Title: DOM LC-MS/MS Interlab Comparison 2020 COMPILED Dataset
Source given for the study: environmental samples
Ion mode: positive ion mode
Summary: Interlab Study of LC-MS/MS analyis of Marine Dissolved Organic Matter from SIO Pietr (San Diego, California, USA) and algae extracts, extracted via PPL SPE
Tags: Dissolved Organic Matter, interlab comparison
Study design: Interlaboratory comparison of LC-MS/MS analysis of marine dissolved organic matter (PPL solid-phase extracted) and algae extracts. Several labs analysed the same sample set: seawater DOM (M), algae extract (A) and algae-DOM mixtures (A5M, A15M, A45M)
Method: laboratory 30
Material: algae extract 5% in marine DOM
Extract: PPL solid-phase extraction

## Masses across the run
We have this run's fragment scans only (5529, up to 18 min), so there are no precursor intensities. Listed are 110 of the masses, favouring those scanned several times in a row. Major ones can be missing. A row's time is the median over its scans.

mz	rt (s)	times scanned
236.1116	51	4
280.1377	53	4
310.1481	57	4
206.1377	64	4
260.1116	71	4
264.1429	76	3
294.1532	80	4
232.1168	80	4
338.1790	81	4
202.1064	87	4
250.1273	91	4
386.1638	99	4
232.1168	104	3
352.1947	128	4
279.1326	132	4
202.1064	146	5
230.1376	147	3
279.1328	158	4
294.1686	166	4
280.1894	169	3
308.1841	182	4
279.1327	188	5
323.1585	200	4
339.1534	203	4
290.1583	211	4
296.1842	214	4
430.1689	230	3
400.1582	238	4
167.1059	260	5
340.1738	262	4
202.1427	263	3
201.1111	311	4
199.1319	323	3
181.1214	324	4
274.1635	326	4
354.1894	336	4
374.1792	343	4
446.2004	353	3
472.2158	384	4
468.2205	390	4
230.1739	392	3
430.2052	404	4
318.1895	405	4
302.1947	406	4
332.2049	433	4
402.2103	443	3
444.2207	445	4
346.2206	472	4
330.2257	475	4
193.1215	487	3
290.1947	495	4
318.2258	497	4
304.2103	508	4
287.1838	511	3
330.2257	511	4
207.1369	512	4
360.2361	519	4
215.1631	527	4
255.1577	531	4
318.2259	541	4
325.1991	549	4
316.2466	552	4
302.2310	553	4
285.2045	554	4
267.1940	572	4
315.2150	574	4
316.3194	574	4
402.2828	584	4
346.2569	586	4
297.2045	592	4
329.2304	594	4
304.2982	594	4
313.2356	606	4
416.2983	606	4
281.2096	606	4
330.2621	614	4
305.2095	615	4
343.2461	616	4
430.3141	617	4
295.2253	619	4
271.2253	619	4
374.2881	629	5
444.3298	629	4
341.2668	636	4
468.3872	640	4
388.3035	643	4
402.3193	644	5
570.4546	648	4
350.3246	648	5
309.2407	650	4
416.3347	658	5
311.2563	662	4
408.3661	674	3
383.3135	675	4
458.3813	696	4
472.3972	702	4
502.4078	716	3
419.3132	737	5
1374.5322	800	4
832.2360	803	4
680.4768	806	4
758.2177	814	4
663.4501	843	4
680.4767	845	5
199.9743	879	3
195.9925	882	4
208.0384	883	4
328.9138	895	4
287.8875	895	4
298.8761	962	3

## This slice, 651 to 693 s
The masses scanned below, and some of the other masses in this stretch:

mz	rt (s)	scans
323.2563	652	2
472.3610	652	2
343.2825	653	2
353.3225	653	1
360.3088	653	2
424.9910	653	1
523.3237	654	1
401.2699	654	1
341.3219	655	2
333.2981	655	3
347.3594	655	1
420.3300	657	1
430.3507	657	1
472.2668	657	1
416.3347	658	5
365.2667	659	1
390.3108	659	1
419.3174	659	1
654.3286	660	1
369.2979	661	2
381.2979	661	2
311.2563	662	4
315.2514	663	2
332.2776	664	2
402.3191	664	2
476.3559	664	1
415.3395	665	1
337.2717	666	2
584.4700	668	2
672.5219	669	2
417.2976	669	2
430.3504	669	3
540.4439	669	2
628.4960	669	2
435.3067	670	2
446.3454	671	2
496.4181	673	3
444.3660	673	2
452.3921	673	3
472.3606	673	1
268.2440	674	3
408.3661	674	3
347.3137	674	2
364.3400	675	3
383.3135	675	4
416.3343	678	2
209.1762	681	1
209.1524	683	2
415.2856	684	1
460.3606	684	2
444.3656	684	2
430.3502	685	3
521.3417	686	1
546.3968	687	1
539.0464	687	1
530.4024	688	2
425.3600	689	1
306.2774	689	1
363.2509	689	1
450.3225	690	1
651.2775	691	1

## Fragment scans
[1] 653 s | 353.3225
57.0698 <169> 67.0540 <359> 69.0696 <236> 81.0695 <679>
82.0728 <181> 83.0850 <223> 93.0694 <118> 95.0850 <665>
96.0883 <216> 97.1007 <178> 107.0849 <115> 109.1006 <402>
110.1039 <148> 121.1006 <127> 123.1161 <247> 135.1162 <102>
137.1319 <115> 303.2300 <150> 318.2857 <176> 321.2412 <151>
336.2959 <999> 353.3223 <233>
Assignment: Ion formula probably C22H42NO2+. What was isolated is the M+1 isotope of that ion.

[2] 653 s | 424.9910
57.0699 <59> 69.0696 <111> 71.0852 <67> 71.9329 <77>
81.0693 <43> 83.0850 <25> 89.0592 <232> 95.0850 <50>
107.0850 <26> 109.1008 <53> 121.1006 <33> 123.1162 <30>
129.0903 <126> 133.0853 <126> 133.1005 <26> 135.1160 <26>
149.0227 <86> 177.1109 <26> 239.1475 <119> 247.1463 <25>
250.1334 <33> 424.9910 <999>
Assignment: Small ions: 135.1160 C10H15+, 133.1005 C10H13+, 133.0853 C6H13O3+, 129.0903 C7H13O2+, 123.1162 C9H15+, 121.1006 C9H13+, 109.1008 C8H13+, 107.0850 C8H11+, 95.0850 C7H11+, 89.0592 C4H9O2+, 83.0850 C6H11+, 81.0693 C6H9+, 71.0852 C5H11+, 69.0696 C5H9+, 57.0699 C4H9+.

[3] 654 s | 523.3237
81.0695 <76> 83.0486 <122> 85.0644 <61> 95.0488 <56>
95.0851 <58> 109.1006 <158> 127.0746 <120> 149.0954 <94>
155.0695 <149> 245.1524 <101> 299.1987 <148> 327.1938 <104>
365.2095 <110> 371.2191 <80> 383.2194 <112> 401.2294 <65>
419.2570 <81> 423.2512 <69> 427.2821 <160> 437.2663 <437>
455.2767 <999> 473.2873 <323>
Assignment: Likely formula C29H46O8 ([M+H]+, ion C29H47O8+).
Peak formulas, by exact mass: 81.0695: C6H9+; 83.0486: C5H7O+; 85.0644: C5H9O+; 95.0488: C6H7O+; 95.0851: C7H11+; 109.1006: C8H13+; 127.0746: C7H11O2+; 149.0954: C10H13O+; 155.0695: C8H11O3+; 245.1524: C16H21O2+; 299.1987: C20H27O2+; 419.2570: C28H35O3+; 423.2512: C27H35O4+; 427.2821: C27H39O4+; 437.2663: C28H37O4+; 455.2767: C28H39O5+; 473.2873: C28H41O6+

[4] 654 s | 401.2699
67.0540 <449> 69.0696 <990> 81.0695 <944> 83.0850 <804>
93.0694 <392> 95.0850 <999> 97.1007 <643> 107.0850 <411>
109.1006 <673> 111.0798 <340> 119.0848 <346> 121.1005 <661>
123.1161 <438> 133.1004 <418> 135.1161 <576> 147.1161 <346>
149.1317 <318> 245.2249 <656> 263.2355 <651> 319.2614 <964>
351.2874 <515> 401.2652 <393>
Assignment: Formula candidates: C22H41O4S+, score 0.55. Under C22H41O4S+: fragments: 351.2874 C22H39O3+, 319.2614 C21H35O2+, 263.2355 C18H31O+, 245.2249 C18H29+, 149.1317 C11H17+, 147.1161 C11H15+, 135.1161 C10H15+, 133.1004 C10H13+, 123.1161 C9H15+, 121.1005 C9H13+, 119.0848 C9H11+, 111.0798 C7H11O+, 109.1006 C8H13+, 107.0850 C8H11+, 97.1007 C7H13+, 95.0850 C7H11+, 93.0694 C7H9+, 83.0850 C6H11+, 81.0695 C6H9+, 69.0696 C5H9+, 67.0540 C5H7+.

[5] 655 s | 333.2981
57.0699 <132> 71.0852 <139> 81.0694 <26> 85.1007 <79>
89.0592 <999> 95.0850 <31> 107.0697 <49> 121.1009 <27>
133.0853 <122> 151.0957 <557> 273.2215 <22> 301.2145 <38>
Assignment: Tentatively 2-[2-(2-tridecoxyethoxy)ethoxy]ethanol, CCCCCCCCCCCCCOCCOCCOCCO or a related isomer (C19H40O4, [M+H]+). Class: Organooxygen compounds.
Peak formulas, by exact mass: 57.0699: C4H9+; 71.0852: C5H11+; 85.1007: C6H13+; 107.0697: C4H11O3+; 151.0957: C6H15O4+

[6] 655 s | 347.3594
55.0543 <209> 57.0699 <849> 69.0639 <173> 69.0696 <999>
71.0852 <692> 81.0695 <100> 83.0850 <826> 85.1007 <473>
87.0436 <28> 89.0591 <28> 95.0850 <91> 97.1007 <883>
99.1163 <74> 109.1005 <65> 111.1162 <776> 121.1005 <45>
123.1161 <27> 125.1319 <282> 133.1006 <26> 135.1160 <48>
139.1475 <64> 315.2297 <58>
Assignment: Small ions: 139.1475 C10H19+, 125.1319 C9H17+, 111.1162 C8H15+, 109.1005 C8H13+, 99.1163 C7H15+, 97.1007 C7H13+, 95.0850 C7H11+, 85.1007 C6H13+, 83.0850 C6H11+, 81.0695 C6H9+, 71.0852 C5H11+, 69.0696 C5H9+, 57.0699 C4H9+, 55.0543 C4H7+.

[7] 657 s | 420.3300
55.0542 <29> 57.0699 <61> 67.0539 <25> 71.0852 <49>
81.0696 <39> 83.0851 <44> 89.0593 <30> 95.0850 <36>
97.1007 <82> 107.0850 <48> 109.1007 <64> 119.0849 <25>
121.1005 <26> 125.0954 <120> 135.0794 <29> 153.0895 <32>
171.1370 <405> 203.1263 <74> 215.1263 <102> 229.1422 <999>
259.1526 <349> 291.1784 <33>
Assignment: Tentatively Bis(2-butoxyethyl) decanedioate, CCCCOCCOC(=O)CCCCCCCCC(=O)OCCOCCCC or a related isomer (C22H42O6, [M+NH4]+).
Peak formulas, by exact mass: 57.0699: C4H9+; 71.0852: C5H11+; 83.0851: C6H11+; 97.1007: C7H13+; 107.0850: C8H11+; 109.1007: C8H13+; 125.0954: C8H13O+; 171.1370: C10H19O2+; 203.1263: C10H19O4+; 215.1263: C11H19O4+; 229.1422: C12H21O4+

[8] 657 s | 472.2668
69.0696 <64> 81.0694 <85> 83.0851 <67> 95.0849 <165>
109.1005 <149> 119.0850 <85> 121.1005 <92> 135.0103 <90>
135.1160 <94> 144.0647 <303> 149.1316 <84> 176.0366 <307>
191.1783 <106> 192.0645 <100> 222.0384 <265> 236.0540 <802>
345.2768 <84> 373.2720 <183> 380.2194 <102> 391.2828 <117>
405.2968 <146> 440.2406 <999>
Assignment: Likely formula C27H37NO6 ([M+H]+, ion C27H38NO6+). This scan alone may not settle the call.
Peak formulas, by exact mass: 69.0696: C5H9+; 81.0694: C6H9+; 83.0851: C6H11+; 95.0849: C7H11+; 109.1005: C8H13+; 119.0850: C9H11+; 121.1005: C9H13+; 135.1160: C10H15+; 144.0647: C6H10NO3+; 149.1316: C11H17+; 191.1783: C14H23+; 192.0645: C10H10NO3+; 222.0384: C10H8NO5+; 236.0540: C11H10NO5+; 373.2720: C24H37O3+ (C3HNO3 lost); 380.2194: C24H30NO3+ (C3H8O3 lost); 440.2406: C26H34NO5+ (CH4O lost)

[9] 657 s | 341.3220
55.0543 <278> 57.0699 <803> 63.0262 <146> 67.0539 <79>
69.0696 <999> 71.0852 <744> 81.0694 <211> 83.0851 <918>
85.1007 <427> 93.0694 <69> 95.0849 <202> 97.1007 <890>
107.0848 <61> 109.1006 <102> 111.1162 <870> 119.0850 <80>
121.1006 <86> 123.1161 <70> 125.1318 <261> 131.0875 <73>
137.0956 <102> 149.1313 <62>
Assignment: Ion formula probably C22H45S+.
Peak formulas, by exact mass: 55.0543: C4H7+; 57.0699: C4H9+; 63.0262: C2H7S+; 67.0539: C5H7+; 69.0696: C5H9+; 71.0852: C5H11+; 81.0694: C6H9+; 83.0851: C6H11+; 85.1007: C6H13+; 95.0849: C7H11+; 97.1007: C7H13+; 109.1006: C8H13+; 111.1162: C8H15+; 123.1161: C9H15+; 125.1318: C9H17+; 131.0875: C7H15S+
Ranked candidates: 1-ethylsulfanyl-3,7,11,15-tetramethylhexadec-2-ene, CCSCC=C(C)CCCC(C)CCCC(C)CCCC(C)C as [M+H]+ 0.11; CC(=CC[S+](C)C)CCCC(C)CCCC(C)CCCC(C)C as [M]+ 0.07; other 0.82

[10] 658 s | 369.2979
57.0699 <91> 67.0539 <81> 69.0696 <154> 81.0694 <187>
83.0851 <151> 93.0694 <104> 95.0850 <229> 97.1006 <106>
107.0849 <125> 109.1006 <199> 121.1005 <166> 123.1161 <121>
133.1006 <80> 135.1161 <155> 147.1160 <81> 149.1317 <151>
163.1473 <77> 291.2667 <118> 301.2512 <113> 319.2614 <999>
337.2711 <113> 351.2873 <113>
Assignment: Likely formula C22H40O4 ([M+H]+, ion C22H41O4+).
Peak formulas, by exact mass: 57.0699: C4H9+; 67.0539: C5H7+; 69.0696: C5H9+; 81.0694: C6H9+; 83.0851: C6H11+; 93.0694: C7H9+; 95.0850: C7H11+; 97.1006: C7H13+; 107.0849: C8H11+; 109.1006: C8H13+; 121.1005: C9H13+; 123.1161: C9H15+; 133.1006: C10H13+; 135.1161: C10H15+; 147.1160: C11H15+; 149.1317: C11H17+; 163.1473: C12H19+; 291.2667: C20H35O+ (C2H6O3 lost); 301.2512: C21H33O+; 319.2614: C21H35O2+; 337.2711: C21H37O3+ (CH4O lost); 351.2873: C22H39O3+ (H2O lost)

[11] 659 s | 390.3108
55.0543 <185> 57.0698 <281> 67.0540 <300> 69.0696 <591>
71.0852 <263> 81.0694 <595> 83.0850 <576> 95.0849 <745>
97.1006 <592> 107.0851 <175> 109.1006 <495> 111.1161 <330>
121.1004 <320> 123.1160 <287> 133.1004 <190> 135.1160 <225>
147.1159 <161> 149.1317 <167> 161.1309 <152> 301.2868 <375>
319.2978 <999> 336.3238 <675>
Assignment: Small ions: 149.1317 C11H17+, 147.1159 C11H15+, 135.1160 C10H15+, 133.1004 C10H13+, 123.1160 C9H15+, 121.1004 C9H13+, 111.1161 C8H15+, 109.1006 C8H13+, 107.0851 C8H11+, 97.1006 C7H13+, 95.0849 C7H11+, 83.0850 C6H11+, 81.0694 C6H9+, 71.0852 C5H11+, 69.0696 C5H9+, 67.0540 C5H7+, 57.0698 C4H9+, 55.0543 C4H7+.

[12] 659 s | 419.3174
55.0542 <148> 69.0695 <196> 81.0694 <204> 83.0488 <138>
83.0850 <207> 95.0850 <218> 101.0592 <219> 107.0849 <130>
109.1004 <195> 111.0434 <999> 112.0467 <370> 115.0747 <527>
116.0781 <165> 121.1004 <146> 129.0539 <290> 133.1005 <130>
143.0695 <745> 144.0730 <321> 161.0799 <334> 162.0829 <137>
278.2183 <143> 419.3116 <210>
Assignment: Likely formula C22H40O6 ([M+NH4]+, ion C22H44NO6+). What was isolated is the M+1 isotope of that ion.

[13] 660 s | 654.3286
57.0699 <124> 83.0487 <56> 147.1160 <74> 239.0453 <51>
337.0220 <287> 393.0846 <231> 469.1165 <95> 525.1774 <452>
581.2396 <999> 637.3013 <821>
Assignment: Tentatively CC(C)(C)c1ccc(OP2(=O)OCC3(CO2)COP(=O)(Oc2ccc(C(C)(C)C)cc2C(C)(C)C)OC3)c(C(C)(C)C)c1 (C33H50O8P2, [M+NH4]+).
Peak formulas, by exact mass: 57.0699: C4H9+; 83.0487: C5H7O+; 147.1160: C11H15+; 239.0453: C11H12O4P+; 337.0220: C11H15O8P2+; 393.0846: C15H23O8P2+; 525.1774: C25H35O8P2+; 581.2396: C29H43O8P2+ (C4H11N lost); 637.3013: C33H51O8P2+ (NH3 lost)
Ranked candidates for C33H50O8P2 [M+NH4]+: CC(C)(C)c1ccc(OP2(=O)OCC3(CO2)COP(=O)(Oc2ccc(C(C)(C)C)cc2C(C)(C)C)OC3)c(C(C)(C)C)c1 0.66; other 0.34

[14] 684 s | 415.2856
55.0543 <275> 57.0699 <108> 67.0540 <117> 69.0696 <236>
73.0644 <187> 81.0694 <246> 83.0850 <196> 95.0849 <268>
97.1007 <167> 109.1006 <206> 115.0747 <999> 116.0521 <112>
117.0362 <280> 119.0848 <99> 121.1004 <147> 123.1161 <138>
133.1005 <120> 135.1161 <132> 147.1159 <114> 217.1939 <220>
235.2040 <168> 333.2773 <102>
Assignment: Formula candidates: C23H43O4S+, score 0.57. Top candidate: [M+H]+ of C23H42O4S. Under C23H43O4S+: fragments: 333.2773 C22H37O2+, 235.2040 C16H27O+, 217.1939 C16H25+, 147.1159 C11H15+, 135.1161 C10H15+, 133.1005 C10H13+, 123.1161 C9H15+, 121.1004 C9H13+, 119.0848 C9H11+, 117.0362 C5H9OS+, 115.0747 C6H11O2+, 109.1006 C8H13+, 97.1007 C7H13+, 95.0849 C7H11+, 83.0850 C6H11+, 81.0694 C6H9+, 73.0644 C4H9O+, 69.0696 C5H9+, 67.0540 C5H7+, 57.0699 C4H9+, 55.0543 C4H7+.

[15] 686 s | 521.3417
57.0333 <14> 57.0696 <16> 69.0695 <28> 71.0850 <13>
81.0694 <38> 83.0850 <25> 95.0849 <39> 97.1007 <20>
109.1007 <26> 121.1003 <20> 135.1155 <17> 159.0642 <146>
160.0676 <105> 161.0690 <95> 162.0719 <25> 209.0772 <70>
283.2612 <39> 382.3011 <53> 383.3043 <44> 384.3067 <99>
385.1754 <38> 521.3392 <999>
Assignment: Ion formula probably C28H50NaO7+.
Peak formulas, by exact mass: 57.0333: C3H5O+; 57.0696: C4H9+; 69.0695: C5H9+; 71.0850: C5H11+; 81.0694: C6H9+; 83.0850: C6H11+; 95.0849: C7H11+; 97.1007: C7H13+; 109.1007: C8H13+; 121.1003: C9H13+; 135.1155: C10H15+; 159.0642: C7H11O4+; 209.0772: C9H14NaO4+; 283.2612: C18H35O2+; 521.3392: precursor

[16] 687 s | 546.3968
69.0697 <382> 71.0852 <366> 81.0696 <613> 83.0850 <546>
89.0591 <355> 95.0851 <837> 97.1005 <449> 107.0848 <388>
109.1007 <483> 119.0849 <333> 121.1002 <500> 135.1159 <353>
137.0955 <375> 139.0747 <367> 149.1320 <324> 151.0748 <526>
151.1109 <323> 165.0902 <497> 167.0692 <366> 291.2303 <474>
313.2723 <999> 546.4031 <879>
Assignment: Formula candidates: C29H56NO8+, score 0.82. Under C29H56NO8+: fragments: 313.2723 C19H37O3+, 291.2303 C19H31O2+, 167.0692 C9H11O3+, 165.0902 C10H13O2+, 151.1109 C10H15O+, 151.0748 C9H11O2+, 149.1320 C11H17+, 139.0747 C8H11O2+, 137.0955 C9H13O+, 135.1159 C10H15+, 121.1002 C9H13+, 119.0849 C9H11+, 109.1007 C8H13+, 107.0848 C8H11+, 97.1005 C7H13+, 95.0851 C7H11+, 83.0850 C6H11+, 81.0696 C6H9+, 71.0852 C5H11+, 69.0697 C5H9+.

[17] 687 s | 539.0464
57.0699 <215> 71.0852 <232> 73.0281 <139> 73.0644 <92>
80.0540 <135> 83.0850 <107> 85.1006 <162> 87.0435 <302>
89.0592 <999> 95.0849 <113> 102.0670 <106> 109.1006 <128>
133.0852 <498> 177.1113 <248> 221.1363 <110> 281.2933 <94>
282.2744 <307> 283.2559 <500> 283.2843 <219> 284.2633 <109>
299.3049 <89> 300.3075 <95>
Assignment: Small ions: 133.0852 C6H13O3+, 109.1006 C8H13+, 95.0849 C7H11+, 89.0592 C4H9O2+, 87.0435 C4H7O2+, 85.1006 C6H13+, 83.0850 C6H11+, 73.0644 C4H9O+, 73.0281 C3H5O2+, 71.0852 C5H11+, 57.0699 C4H9+.

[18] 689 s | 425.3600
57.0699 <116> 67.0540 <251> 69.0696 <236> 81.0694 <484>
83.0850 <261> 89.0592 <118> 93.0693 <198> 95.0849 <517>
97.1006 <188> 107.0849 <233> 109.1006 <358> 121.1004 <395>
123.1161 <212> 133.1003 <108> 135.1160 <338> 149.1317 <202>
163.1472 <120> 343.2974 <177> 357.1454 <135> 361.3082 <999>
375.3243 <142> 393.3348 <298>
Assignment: Likely formula C26H48O4 ([M+H]+, ion C26H49O4+).
Peak formulas, by exact mass: 57.0699: C4H9+; 67.0540: C5H7+; 69.0696: C5H9+; 81.0694: C6H9+; 83.0850: C6H11+; 93.0693: C7H9+; 95.0849: C7H11+; 97.1006: C7H13+; 107.0849: C8H11+; 109.1006: C8H13+; 121.1004: C9H13+; 123.1161: C9H15+; 133.1003: C10H13+; 135.1160: C10H15+; 149.1317: C11H17+; 163.1472: C12H19+; 343.2974: C24H39O+; 361.3082: C24H41O2+; 375.3243: C25H43O2+; 393.3348: C25H45O3+ (CH4O lost)

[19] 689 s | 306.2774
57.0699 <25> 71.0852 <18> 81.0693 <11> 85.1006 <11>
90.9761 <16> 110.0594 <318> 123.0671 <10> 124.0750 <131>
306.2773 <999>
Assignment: Tentatively 4-(tetradecylamino)phenol, CCCCCCCCCCCCCCNc1ccc(O)cc1 or a related isomer (C20H35NO, [M+H]+).
Peak formulas, by exact mass: 57.0699: C4H9+; 71.0852: C5H11+; 110.0594: C6H8NO+; 124.0750: C7H10NO+; 306.2773: precursor

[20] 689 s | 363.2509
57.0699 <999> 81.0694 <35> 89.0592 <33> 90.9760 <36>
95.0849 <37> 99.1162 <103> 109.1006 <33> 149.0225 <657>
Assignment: Tentatively Diheptyl phthalate, CCCCCCCOC(=O)c1ccccc1C(=O)OCCCCCCC or a related isomer (C22H34O4, [M+H]+).
Peak formulas, by exact mass: 57.0699: C4H9+; 99.1162: C7H15+; 149.0225: C8H5O3+

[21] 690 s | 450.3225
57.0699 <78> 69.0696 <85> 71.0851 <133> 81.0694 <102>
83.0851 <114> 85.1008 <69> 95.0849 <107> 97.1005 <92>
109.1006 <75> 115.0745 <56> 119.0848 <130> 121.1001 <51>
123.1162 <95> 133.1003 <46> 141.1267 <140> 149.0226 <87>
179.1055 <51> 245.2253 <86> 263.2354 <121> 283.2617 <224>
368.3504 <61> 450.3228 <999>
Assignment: Ion formula probably C23H48NO5S+. This scan alone may not settle the call.
Peak formulas, by exact mass: 57.0699: C4H9+; 69.0696: C5H9+; 71.0851: C5H11+; 81.0694: C6H9+; 83.0851: C6H11+; 85.1008: C6H13+; 95.0849: C7H11+; 97.1005: C7H13+; 109.1006: C8H13+; 115.0745: C6H11O2+; 119.0848: C9H11+; 121.1001: C9H13+; 123.1162: C9H15+; 133.1003: C10H13+; 141.1267: C9H17O+; 179.1055: C11H15O2+; 245.2253: C18H29+; 283.2617: C18H35O2+; 368.3504: C23H46NO2+ (H2O3S lost); 450.3228: precursor

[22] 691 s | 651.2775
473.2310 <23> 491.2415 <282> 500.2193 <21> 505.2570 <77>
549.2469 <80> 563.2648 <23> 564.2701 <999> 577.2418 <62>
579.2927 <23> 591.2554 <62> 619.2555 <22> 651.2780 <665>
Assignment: Formula candidates: C37H39N4O7+, score 0.08.

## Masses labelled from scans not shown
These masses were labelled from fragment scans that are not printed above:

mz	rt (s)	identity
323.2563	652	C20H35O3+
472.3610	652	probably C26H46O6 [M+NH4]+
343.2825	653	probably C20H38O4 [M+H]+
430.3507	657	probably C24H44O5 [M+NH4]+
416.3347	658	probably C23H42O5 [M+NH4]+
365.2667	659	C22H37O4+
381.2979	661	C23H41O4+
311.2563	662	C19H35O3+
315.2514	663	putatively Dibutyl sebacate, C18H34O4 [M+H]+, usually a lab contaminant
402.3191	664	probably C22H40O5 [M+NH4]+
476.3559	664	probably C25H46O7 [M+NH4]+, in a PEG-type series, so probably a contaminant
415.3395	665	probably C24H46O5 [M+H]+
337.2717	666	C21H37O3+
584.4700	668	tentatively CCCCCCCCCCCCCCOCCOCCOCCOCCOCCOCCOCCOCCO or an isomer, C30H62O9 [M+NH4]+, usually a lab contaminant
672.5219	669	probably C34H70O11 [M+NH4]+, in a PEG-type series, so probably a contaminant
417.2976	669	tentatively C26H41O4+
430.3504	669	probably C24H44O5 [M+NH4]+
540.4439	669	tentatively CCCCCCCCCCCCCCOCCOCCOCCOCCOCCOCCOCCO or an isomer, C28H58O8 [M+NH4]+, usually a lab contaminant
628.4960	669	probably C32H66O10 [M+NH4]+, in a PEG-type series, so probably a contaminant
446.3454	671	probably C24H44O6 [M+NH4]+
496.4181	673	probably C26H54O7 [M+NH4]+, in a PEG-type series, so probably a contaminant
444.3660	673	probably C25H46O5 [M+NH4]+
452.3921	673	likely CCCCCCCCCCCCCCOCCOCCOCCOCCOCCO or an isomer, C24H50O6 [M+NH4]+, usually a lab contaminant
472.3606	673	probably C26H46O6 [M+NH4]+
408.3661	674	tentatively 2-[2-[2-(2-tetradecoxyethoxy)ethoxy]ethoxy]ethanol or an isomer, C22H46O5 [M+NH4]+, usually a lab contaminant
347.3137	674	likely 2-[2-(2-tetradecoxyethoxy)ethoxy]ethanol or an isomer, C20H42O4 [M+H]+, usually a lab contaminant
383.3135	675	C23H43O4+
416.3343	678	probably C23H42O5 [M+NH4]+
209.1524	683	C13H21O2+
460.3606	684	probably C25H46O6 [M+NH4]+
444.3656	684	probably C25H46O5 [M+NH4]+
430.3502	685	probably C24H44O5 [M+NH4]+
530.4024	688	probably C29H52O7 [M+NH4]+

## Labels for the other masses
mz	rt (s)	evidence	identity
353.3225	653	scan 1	perhaps an isotope peak of C22H42NO2+
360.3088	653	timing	probably [M+NH4]+ of the molecule that gives 343.2825 (C20H38O4)
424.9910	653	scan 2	not assigned
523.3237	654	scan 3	probably C29H46O8 [M+H]+
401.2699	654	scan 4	not assigned
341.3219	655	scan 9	tentatively C22H45S+
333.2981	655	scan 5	tentatively 2-[2-(2-tridecoxyethoxy)ethoxy]ethanol or an isomer, C19H40O4 [M+H]+, usually a lab contaminant
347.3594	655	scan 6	not assigned
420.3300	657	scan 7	tentatively Bis(2-butoxyethyl) decanedioate or an isomer, C22H42O6 [M+NH4]+, usually a lab contaminant
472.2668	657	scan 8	probably C27H37NO6 [M+H]+
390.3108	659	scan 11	not assigned
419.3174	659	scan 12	perhaps an isotope peak of C22H44NO6+
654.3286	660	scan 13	tentatively CC(C)(C)c1ccc(OP2(=O)OCC3(CO2)COP(=O)(Oc2ccc(C(C)(C)C)cc2C(C)(C)C)OC3)c(C(C)(C)C)c1, C33H50O8P2 [M+NH4]+, usually a lab contaminant
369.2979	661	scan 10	probably C22H40O4 [M+H]+
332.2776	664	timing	probably [M+NH4]+ of the molecule that gives 315.2514 (putatively Dibutyl sebacate), usually a lab contaminant
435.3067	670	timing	probably [M+Na]+ of the molecule that gives 430.3504 (C24H44O5)
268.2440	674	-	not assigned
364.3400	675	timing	probably [M+NH4]+ of the molecule that gives 347.3137 (likely 2-[2-(2-tetradecoxyethoxy)ethoxy]ethanol or an isomer), usually a lab contaminant
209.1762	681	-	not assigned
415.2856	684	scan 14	not assigned
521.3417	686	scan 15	tentatively C28H50NaO7+
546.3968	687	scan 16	not assigned
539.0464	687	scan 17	not assigned
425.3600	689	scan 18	probably C26H48O4 [M+H]+
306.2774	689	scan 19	tentatively 4-(tetradecylamino)phenol or an isomer, C20H35NO [M+H]+
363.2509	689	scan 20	tentatively Diheptyl phthalate or an isomer, C22H34O4 [M+H]+, usually a lab contaminant
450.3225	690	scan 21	tentatively C23H48NO5S+
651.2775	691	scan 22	not assigned

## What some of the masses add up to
- At 653 s, 2 masses probably come from one molecule, C20H38O4: 343.2825 [M+H]+ and 360.3088 [M+NH4]+.
- At 663 s, 2 masses probably come from one molecule, putatively Dibutyl sebacate (C18H34O4), usually a lab contaminant: 315.2514 [M+H]+ and 332.2776 [M+NH4]+.
- At 669 s, 2 masses probably come from one molecule, C24H44O5: 430.3504 [M+NH4]+ and 435.3067 [M+Na]+.
- At 674 s, 2 masses probably come from one molecule, likely 2-[2-(2-tetradecoxyethoxy)ethoxy]ethanol or an isomer (C20H42O4), usually a lab contaminant: 347.3137 [M+H]+ and 364.3400 [M+NH4]+.